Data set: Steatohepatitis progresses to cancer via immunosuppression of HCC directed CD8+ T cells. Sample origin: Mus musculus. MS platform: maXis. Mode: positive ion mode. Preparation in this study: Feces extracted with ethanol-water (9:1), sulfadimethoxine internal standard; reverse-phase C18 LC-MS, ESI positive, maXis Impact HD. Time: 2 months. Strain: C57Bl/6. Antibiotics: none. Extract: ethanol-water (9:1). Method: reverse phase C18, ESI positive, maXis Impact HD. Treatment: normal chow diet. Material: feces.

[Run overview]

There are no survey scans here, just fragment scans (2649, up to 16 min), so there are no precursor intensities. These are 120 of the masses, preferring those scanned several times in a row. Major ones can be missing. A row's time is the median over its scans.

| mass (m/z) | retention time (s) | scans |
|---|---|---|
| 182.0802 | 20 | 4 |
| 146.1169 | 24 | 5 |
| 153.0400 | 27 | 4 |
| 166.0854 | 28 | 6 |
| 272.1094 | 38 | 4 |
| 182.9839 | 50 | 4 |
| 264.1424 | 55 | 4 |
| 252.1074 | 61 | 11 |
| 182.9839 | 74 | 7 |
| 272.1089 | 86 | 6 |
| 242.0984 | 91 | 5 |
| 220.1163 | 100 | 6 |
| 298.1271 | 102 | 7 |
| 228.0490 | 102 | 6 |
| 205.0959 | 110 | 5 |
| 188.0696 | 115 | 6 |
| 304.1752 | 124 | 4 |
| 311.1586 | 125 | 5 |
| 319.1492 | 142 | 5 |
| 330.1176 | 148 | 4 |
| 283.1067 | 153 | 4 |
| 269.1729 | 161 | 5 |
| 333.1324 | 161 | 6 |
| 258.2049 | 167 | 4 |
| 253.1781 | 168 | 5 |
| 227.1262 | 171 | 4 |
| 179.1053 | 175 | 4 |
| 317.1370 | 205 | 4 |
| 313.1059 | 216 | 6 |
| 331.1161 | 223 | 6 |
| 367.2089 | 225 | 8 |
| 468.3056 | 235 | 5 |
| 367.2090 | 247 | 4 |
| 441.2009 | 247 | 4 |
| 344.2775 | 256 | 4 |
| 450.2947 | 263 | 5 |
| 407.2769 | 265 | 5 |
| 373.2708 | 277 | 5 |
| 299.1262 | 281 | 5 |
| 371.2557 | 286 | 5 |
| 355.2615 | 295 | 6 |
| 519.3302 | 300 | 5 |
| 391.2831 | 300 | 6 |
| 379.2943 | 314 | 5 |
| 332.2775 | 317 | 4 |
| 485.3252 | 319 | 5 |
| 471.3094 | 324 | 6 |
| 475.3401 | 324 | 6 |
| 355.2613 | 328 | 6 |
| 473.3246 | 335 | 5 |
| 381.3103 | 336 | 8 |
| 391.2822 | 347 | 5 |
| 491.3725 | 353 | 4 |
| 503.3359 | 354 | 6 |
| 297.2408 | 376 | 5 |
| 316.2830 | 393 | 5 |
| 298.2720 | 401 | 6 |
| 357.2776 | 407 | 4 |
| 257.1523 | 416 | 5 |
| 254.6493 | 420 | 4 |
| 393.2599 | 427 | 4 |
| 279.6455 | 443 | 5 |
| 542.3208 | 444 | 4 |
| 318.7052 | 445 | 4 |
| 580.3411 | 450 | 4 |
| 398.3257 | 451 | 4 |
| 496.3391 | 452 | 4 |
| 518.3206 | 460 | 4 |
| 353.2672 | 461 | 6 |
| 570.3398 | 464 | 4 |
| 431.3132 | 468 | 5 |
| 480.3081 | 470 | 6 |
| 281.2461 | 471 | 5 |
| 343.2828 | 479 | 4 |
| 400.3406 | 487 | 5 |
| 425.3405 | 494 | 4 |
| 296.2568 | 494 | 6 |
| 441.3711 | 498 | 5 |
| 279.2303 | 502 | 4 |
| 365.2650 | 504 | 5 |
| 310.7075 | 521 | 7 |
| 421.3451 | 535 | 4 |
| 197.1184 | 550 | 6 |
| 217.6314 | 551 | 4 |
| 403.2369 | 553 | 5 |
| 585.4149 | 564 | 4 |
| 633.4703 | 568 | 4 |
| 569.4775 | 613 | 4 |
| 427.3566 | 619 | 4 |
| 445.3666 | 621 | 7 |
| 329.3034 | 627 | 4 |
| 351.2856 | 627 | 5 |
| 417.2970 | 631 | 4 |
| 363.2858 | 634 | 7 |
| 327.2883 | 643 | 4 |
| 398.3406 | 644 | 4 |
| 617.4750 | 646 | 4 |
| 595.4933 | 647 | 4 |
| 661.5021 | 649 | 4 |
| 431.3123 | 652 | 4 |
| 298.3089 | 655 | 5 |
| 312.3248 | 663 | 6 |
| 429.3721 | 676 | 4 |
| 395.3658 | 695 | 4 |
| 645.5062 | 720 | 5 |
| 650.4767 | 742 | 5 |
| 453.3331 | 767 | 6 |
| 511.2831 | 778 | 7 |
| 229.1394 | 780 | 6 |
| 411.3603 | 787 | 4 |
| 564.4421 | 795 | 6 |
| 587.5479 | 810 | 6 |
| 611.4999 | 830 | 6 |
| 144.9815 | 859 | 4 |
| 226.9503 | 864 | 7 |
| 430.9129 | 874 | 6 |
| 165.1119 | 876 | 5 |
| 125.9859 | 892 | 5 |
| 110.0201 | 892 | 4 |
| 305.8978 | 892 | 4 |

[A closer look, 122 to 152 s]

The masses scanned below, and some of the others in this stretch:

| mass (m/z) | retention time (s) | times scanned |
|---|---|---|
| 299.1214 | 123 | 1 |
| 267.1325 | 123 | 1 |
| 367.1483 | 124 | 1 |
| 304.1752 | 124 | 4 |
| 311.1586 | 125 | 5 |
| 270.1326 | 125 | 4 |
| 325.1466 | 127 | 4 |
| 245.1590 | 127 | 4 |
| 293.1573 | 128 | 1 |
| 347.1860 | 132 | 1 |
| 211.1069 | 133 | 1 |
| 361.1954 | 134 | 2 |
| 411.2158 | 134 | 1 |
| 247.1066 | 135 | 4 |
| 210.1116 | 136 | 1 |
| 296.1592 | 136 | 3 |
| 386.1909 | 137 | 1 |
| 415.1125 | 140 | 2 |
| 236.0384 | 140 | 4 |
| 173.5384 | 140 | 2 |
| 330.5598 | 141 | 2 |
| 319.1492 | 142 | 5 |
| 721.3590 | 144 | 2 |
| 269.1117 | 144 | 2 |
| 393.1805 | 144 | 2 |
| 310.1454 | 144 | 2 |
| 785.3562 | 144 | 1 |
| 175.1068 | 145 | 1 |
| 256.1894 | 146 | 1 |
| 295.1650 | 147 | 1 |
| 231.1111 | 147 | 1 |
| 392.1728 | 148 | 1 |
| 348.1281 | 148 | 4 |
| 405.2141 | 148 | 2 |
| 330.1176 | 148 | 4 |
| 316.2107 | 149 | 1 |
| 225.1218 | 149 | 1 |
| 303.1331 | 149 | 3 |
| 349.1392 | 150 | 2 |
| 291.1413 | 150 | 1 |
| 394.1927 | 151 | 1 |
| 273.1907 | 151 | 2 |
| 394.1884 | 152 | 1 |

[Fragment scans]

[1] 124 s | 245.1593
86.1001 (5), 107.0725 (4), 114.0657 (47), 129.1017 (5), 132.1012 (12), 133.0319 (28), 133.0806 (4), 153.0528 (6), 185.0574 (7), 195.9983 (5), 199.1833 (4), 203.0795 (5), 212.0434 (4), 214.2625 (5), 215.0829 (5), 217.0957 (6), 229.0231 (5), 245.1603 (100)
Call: Ion formula probably C10H21N4O3+. This scan alone may not settle the call.

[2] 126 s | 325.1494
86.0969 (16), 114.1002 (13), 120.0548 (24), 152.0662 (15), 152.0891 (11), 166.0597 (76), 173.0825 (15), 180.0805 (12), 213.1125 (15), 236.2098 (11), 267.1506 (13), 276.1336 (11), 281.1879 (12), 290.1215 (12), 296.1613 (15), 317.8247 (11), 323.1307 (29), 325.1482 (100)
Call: Small ions: 86.0969 C5H12N+. No confident formula. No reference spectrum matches.

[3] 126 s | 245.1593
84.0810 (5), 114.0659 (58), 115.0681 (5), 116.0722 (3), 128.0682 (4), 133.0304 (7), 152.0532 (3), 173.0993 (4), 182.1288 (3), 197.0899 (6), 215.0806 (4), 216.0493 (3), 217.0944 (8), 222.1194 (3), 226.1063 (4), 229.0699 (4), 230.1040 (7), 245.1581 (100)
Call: Ion formula probably C10H21N4O3+. This scan alone may not settle the call. Confidence 0.77.
Annotated peaks: 245.1581 C10H21N4O3+ (precursor); 182.1288 C9H16N3O+ (CH5NO2 lost); 114.0659 C4H8N3O+; 84.0810 C5H10N+

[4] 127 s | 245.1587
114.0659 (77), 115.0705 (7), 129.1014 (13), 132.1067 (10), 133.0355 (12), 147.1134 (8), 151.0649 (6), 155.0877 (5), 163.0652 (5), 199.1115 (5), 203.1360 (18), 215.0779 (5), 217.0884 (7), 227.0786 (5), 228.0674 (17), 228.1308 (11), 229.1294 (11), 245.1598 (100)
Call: C10H21N4O3+; most likely C10H20N4O3 as [M+H]+. No structure assigned. This scan alone may not settle the call. Confidence 0.77.
Annotated peaks: 245.1598 C10H21N4O3+ (precursor); 229.1294 C9H17N4O3+ (CH4 lost); 203.1360 C9H19N2O3+ (CH2N2 lost); 147.1134 C6H15N2O2+ (C4H6N2O lost); 129.1014 C6H13N2O+; 114.0659 C4H8N3O+

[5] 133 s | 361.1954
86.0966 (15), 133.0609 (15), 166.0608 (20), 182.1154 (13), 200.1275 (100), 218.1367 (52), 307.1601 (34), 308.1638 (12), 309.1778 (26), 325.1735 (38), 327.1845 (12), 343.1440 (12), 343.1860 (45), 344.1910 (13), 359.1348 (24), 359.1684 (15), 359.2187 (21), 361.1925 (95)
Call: Mass differences fit H2O to 343.1860, 2 H2O to 325.1735. Ranked ion formulas (unconfirmed): C16H29N2O7+, score 0.60. If right, neutral C16H28N2O7, [M+H]+. Under C16H29N2O7+: fragment formulas: 343.1860 C16H27N2O6+, 325.1735 C16H25N2O5+, 218.1367 C10H20NO4+, 200.1275 C10H18NO3+, 182.1154 C10H16NO2+, 133.0609 C4H9N2O3+, 86.0966 C5H12N+. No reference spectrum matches.

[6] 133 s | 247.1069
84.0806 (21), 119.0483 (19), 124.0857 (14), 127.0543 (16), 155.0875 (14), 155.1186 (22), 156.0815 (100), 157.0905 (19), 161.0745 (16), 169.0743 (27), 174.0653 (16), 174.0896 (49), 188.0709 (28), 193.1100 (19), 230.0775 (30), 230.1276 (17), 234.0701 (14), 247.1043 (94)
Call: The ion is C13H15N2O3+.

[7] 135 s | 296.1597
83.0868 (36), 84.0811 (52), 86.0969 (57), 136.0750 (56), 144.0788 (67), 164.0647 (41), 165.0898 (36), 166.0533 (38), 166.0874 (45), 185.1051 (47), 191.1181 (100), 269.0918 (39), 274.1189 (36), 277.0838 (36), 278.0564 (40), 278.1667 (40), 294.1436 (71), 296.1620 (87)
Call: C14H22N3O4+; most likely C14H21N3O4 as [M+H]+. No structure assigned. This scan alone may not settle the call. Confidence 0.71.
Annotated peaks: 296.1620 C14H22N3O4+ (precursor); 191.1181 C11H15N2O+; 185.1051 C12H13N2+; 165.0898 C10H13O2+; 164.0647 C4H10N3O4+; 144.0788 C10H10N+; 136.0750 C8H10NO+; 86.0969 C5H12N+; 84.0811 C5H10N+

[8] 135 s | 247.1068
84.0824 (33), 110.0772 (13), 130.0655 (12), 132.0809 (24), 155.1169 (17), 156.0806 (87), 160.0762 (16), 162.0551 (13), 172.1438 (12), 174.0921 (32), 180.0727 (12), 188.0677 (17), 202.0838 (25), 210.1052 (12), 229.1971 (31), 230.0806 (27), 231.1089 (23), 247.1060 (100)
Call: The ion is C13H15N2O3+.

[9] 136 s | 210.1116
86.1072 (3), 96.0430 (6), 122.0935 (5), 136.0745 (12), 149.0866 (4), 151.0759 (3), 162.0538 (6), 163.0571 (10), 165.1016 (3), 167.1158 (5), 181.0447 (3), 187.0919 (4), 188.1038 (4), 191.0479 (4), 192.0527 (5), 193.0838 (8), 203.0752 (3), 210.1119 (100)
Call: C11H16NO3+; most likely C11H15NO3 as [M+H]+. No structure assigned.

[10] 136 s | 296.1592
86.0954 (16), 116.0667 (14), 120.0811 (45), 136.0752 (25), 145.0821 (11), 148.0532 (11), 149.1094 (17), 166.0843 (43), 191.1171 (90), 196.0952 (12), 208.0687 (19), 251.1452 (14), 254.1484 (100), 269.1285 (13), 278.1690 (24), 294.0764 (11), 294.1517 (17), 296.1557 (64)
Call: Mass differences fit C2H2O to 254.1484. Small ions: 120.0811 C8H10N+, 86.0954 C5H12N+. Ranked ion formulas (unconfirmed): C14H22N3O4+, score 0.34. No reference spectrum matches.

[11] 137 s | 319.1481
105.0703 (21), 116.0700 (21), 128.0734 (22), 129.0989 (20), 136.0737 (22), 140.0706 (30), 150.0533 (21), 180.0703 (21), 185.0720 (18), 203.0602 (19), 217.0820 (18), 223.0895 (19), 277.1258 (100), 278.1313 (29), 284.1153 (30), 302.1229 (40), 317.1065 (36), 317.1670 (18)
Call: Mass differences fit NH3 to 302.1229, C8H13NO5 to 116.0700. Small ions: 116.0700 C5H10NO2+, 105.0703 C8H9+. No confident formula. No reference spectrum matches.

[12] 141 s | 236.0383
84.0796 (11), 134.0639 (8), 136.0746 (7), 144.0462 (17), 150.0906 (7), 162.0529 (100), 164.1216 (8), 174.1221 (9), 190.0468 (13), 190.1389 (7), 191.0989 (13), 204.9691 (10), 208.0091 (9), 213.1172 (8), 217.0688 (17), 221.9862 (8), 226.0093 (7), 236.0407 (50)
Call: No confident formula. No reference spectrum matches.

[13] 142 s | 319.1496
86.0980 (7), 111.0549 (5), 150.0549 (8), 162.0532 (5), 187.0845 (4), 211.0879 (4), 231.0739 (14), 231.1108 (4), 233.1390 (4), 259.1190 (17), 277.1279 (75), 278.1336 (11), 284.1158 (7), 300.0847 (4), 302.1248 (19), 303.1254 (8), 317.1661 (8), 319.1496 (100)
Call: Ion formula probably C14H19N6O3+. Confidence 0.77.
Annotated peaks: 319.1496 C14H19N6O3+ (precursor); 302.1248 C14H16N5O3+ (NH3 lost); 277.1279 C13H17N4O3+ (CH2N2 lost); 259.1190 C13H15N4O2+ (CH4N2O lost); 233.1390 C12H17N4O+ (C2H2N2O2 lost); 162.0532 C9H8NO2+; 150.0549 C8H8NO2+; 111.0549 C5H7N2O+

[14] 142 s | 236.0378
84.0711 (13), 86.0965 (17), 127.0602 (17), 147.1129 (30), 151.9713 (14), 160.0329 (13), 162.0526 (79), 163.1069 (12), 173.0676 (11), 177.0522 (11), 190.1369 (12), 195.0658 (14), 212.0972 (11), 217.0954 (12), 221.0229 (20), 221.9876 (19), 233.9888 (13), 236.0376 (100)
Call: No confident formula. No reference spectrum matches.

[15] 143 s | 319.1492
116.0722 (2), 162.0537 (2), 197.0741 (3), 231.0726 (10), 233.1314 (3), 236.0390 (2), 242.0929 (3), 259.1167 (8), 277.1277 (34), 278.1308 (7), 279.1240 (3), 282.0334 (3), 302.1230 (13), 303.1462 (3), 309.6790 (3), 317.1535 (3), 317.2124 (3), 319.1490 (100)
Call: Ion formula probably C14H19N6O3+. This scan alone may not settle the call. Confidence 0.75.
Annotated peaks: 319.1490 C14H19N6O3+ (precursor); 302.1230 C14H16N5O3+ (NH3 lost); 277.1277 C13H17N4O3+ (CH2N2 lost); 259.1167 C13H15N4O2+ (CH4N2O lost); 242.0929 C13H12N3O2+ (CH7N3O lost); 162.0537 C9H8NO2+

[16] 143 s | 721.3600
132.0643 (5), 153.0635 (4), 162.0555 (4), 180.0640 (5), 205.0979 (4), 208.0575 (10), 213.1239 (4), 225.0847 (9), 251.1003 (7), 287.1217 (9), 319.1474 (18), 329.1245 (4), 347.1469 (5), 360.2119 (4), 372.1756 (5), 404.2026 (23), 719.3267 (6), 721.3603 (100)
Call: Small ions: 132.0643 C5H10NO3+. No confident formula. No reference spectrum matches.

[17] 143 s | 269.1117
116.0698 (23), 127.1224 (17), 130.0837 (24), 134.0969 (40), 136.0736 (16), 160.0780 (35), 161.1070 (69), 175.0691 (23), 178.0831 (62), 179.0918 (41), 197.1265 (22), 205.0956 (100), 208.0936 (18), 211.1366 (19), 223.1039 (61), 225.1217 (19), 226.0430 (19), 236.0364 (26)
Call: Mass differences fit CO2 to 225.1217, CH2O2 + H2O to 205.0956. Ranked ion formulas (unconfirmed): C12H17N2O5+, score 0.83. If right, neutral C12H16N2O5, [M+H]+. Under C12H17N2O5+: fragments: 225.1217 C11H17N2O3+, 205.0956 C11H13N2O2+, 197.1265 C10H17N2O2+, 175.0691 C6H11N2O4+, 161.1070 C10H13N2+, 136.0736 C8H10NO+, 134.0969 C9H12N+, 116.0698 C5H10NO2+. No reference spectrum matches.

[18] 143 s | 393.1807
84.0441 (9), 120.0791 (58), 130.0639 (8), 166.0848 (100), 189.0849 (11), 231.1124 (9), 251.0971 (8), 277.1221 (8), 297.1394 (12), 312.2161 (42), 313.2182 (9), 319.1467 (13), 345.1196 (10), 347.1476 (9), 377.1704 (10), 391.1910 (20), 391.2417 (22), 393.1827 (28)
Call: Small ions: 84.0441 C4H6NO+. No confident formula. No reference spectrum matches.

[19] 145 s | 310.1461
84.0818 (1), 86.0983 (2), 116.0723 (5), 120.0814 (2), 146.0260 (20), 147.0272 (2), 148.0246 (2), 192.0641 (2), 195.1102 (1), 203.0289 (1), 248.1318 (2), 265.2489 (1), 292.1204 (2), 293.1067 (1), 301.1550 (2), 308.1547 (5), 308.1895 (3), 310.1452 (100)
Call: Small ions: 84.0818 C5H10N+. No confident formula. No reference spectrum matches.

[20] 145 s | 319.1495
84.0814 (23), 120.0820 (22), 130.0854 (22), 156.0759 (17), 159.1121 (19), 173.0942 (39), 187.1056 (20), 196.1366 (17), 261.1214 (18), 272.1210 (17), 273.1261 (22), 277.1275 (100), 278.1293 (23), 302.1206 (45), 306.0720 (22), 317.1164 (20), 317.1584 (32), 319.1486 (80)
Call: Mass differences fit NH3 to 302.1206, C5H8O4 to 187.1056. Ranked ion formulas (unconfirmed): C13H23N2O7+, score 0.63. Under C13H23N2O7+: assigned ions: 302.1206 C13H20NO7+, 277.1275 C12H21O7+, 187.1056 C8H15N2O3+, 173.0942 C12H13O+, 159.1121 C7H15N2O2+, 130.0854 C6H12NO2+, 84.0814 C5H10N+. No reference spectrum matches.

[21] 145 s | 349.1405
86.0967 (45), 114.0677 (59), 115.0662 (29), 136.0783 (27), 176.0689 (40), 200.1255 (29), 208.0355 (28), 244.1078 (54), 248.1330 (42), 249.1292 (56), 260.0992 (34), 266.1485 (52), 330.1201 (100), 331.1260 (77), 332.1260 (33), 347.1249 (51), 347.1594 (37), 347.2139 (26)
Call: Ion formula probably C17H21N2O6+. This scan alone may not settle the call. Confidence 0.73.
Annotated peaks: 331.1260 C17H19N2O5+ (H2O lost); 176.0689 C10H10NO2+; 86.0967 C5H12N+

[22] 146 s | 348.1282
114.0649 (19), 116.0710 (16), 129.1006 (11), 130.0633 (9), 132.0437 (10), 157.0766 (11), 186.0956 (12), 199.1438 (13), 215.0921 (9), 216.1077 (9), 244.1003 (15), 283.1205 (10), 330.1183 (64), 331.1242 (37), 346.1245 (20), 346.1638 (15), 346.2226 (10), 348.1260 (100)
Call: Mass differences fit H2O to 330.1183. Small ions: 116.0710 C5H10NO2+. No confident formula. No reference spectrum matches.

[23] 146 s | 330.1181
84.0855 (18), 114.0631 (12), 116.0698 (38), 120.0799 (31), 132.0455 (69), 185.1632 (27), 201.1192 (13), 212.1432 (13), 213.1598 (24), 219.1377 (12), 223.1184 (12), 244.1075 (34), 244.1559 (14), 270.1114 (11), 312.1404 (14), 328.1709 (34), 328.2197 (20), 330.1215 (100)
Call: Small ions: 116.0698 C5H10NO2+. No confident formula. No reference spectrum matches.

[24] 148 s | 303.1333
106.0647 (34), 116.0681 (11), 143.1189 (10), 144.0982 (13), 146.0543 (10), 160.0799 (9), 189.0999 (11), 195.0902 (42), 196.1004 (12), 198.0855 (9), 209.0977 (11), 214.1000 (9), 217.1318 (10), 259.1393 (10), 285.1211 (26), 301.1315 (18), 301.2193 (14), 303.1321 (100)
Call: Ion formula probably C16H19N2O4+.

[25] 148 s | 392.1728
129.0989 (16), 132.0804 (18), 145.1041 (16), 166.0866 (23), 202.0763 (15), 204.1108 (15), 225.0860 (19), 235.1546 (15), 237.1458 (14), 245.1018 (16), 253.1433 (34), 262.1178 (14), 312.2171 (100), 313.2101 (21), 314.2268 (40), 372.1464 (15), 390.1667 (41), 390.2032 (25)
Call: Mass differences fit SO3 to 312.2171. Small ions: 132.0804 C9H10N+. No confident formula. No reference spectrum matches.

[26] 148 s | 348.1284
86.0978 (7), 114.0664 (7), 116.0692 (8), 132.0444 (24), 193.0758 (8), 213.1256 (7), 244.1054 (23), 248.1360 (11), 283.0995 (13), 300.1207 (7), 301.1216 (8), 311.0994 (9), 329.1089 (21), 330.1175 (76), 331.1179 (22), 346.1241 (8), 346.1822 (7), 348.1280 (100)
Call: Mass differences fit H2O to 330.1175. Small ions: 116.0692 C5H10NO2+. No confident formula. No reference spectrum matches.

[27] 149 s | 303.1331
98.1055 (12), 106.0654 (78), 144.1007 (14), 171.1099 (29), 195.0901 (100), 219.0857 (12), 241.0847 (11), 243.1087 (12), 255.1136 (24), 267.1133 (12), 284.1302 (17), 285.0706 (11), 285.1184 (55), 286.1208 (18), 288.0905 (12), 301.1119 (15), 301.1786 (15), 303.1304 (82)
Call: Ion formula probably C16H19N2O4+. Confidence 0.60.
Annotated peaks: 303.1304 C16H19N2O4+ (precursor); 267.1133 C16H15N2O2+ (2 H2O lost); 255.1136 C15H15N2O2+ (CH4O2 lost); 241.0847 C15H13O3+ (CH6N2O lost); 195.0901 C13H11N2+; 144.1007 C7H14NO2+; 106.0654 C7H8N+

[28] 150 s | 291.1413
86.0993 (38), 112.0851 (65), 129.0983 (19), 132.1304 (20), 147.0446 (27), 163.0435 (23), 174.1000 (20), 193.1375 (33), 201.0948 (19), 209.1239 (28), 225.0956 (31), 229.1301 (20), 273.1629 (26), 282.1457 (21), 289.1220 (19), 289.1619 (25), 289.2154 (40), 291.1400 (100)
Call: The ion is C12H20N4NaO3+. This ion alone may not settle the call.

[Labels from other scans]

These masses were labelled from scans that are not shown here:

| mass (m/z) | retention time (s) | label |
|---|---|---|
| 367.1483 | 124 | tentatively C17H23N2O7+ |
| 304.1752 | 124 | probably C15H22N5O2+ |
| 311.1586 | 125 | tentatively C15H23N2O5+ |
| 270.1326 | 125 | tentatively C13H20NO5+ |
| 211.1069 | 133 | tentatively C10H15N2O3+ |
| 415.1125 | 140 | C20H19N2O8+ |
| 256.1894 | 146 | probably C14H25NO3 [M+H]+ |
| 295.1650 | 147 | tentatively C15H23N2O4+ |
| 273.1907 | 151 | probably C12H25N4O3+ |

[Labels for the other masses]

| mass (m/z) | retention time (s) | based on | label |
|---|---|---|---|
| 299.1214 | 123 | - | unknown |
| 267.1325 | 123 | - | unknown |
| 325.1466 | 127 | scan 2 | unknown |
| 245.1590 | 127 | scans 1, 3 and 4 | probably C10H20N4O3 [M+H]+ |
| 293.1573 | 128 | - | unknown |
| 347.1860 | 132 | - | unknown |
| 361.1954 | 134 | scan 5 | unknown |
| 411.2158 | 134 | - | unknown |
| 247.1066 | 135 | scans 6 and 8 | probably C13H15N2O3+ |
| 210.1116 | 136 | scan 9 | probably C11H15NO3 [M+H]+ |
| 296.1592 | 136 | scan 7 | probably C14H21N3O4 [M+H]+ |
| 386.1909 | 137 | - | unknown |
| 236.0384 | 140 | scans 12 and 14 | unknown |
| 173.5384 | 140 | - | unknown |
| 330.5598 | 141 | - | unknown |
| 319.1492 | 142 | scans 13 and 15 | tentatively C14H19N6O3+ |
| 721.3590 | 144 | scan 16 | unknown |
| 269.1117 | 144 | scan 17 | unknown |
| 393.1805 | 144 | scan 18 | unknown |
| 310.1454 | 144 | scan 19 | unknown |
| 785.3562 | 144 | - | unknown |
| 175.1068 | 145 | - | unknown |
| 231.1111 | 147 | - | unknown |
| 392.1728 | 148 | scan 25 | unknown |
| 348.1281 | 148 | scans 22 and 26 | unknown |
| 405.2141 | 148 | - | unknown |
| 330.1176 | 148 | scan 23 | unknown |
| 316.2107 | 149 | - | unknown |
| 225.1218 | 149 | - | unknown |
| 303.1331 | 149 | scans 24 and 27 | tentatively C16H19N2O4+ |
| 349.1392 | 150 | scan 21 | tentatively C17H21N2O6+ |
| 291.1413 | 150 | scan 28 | probably C12H20N4NaO3+ |
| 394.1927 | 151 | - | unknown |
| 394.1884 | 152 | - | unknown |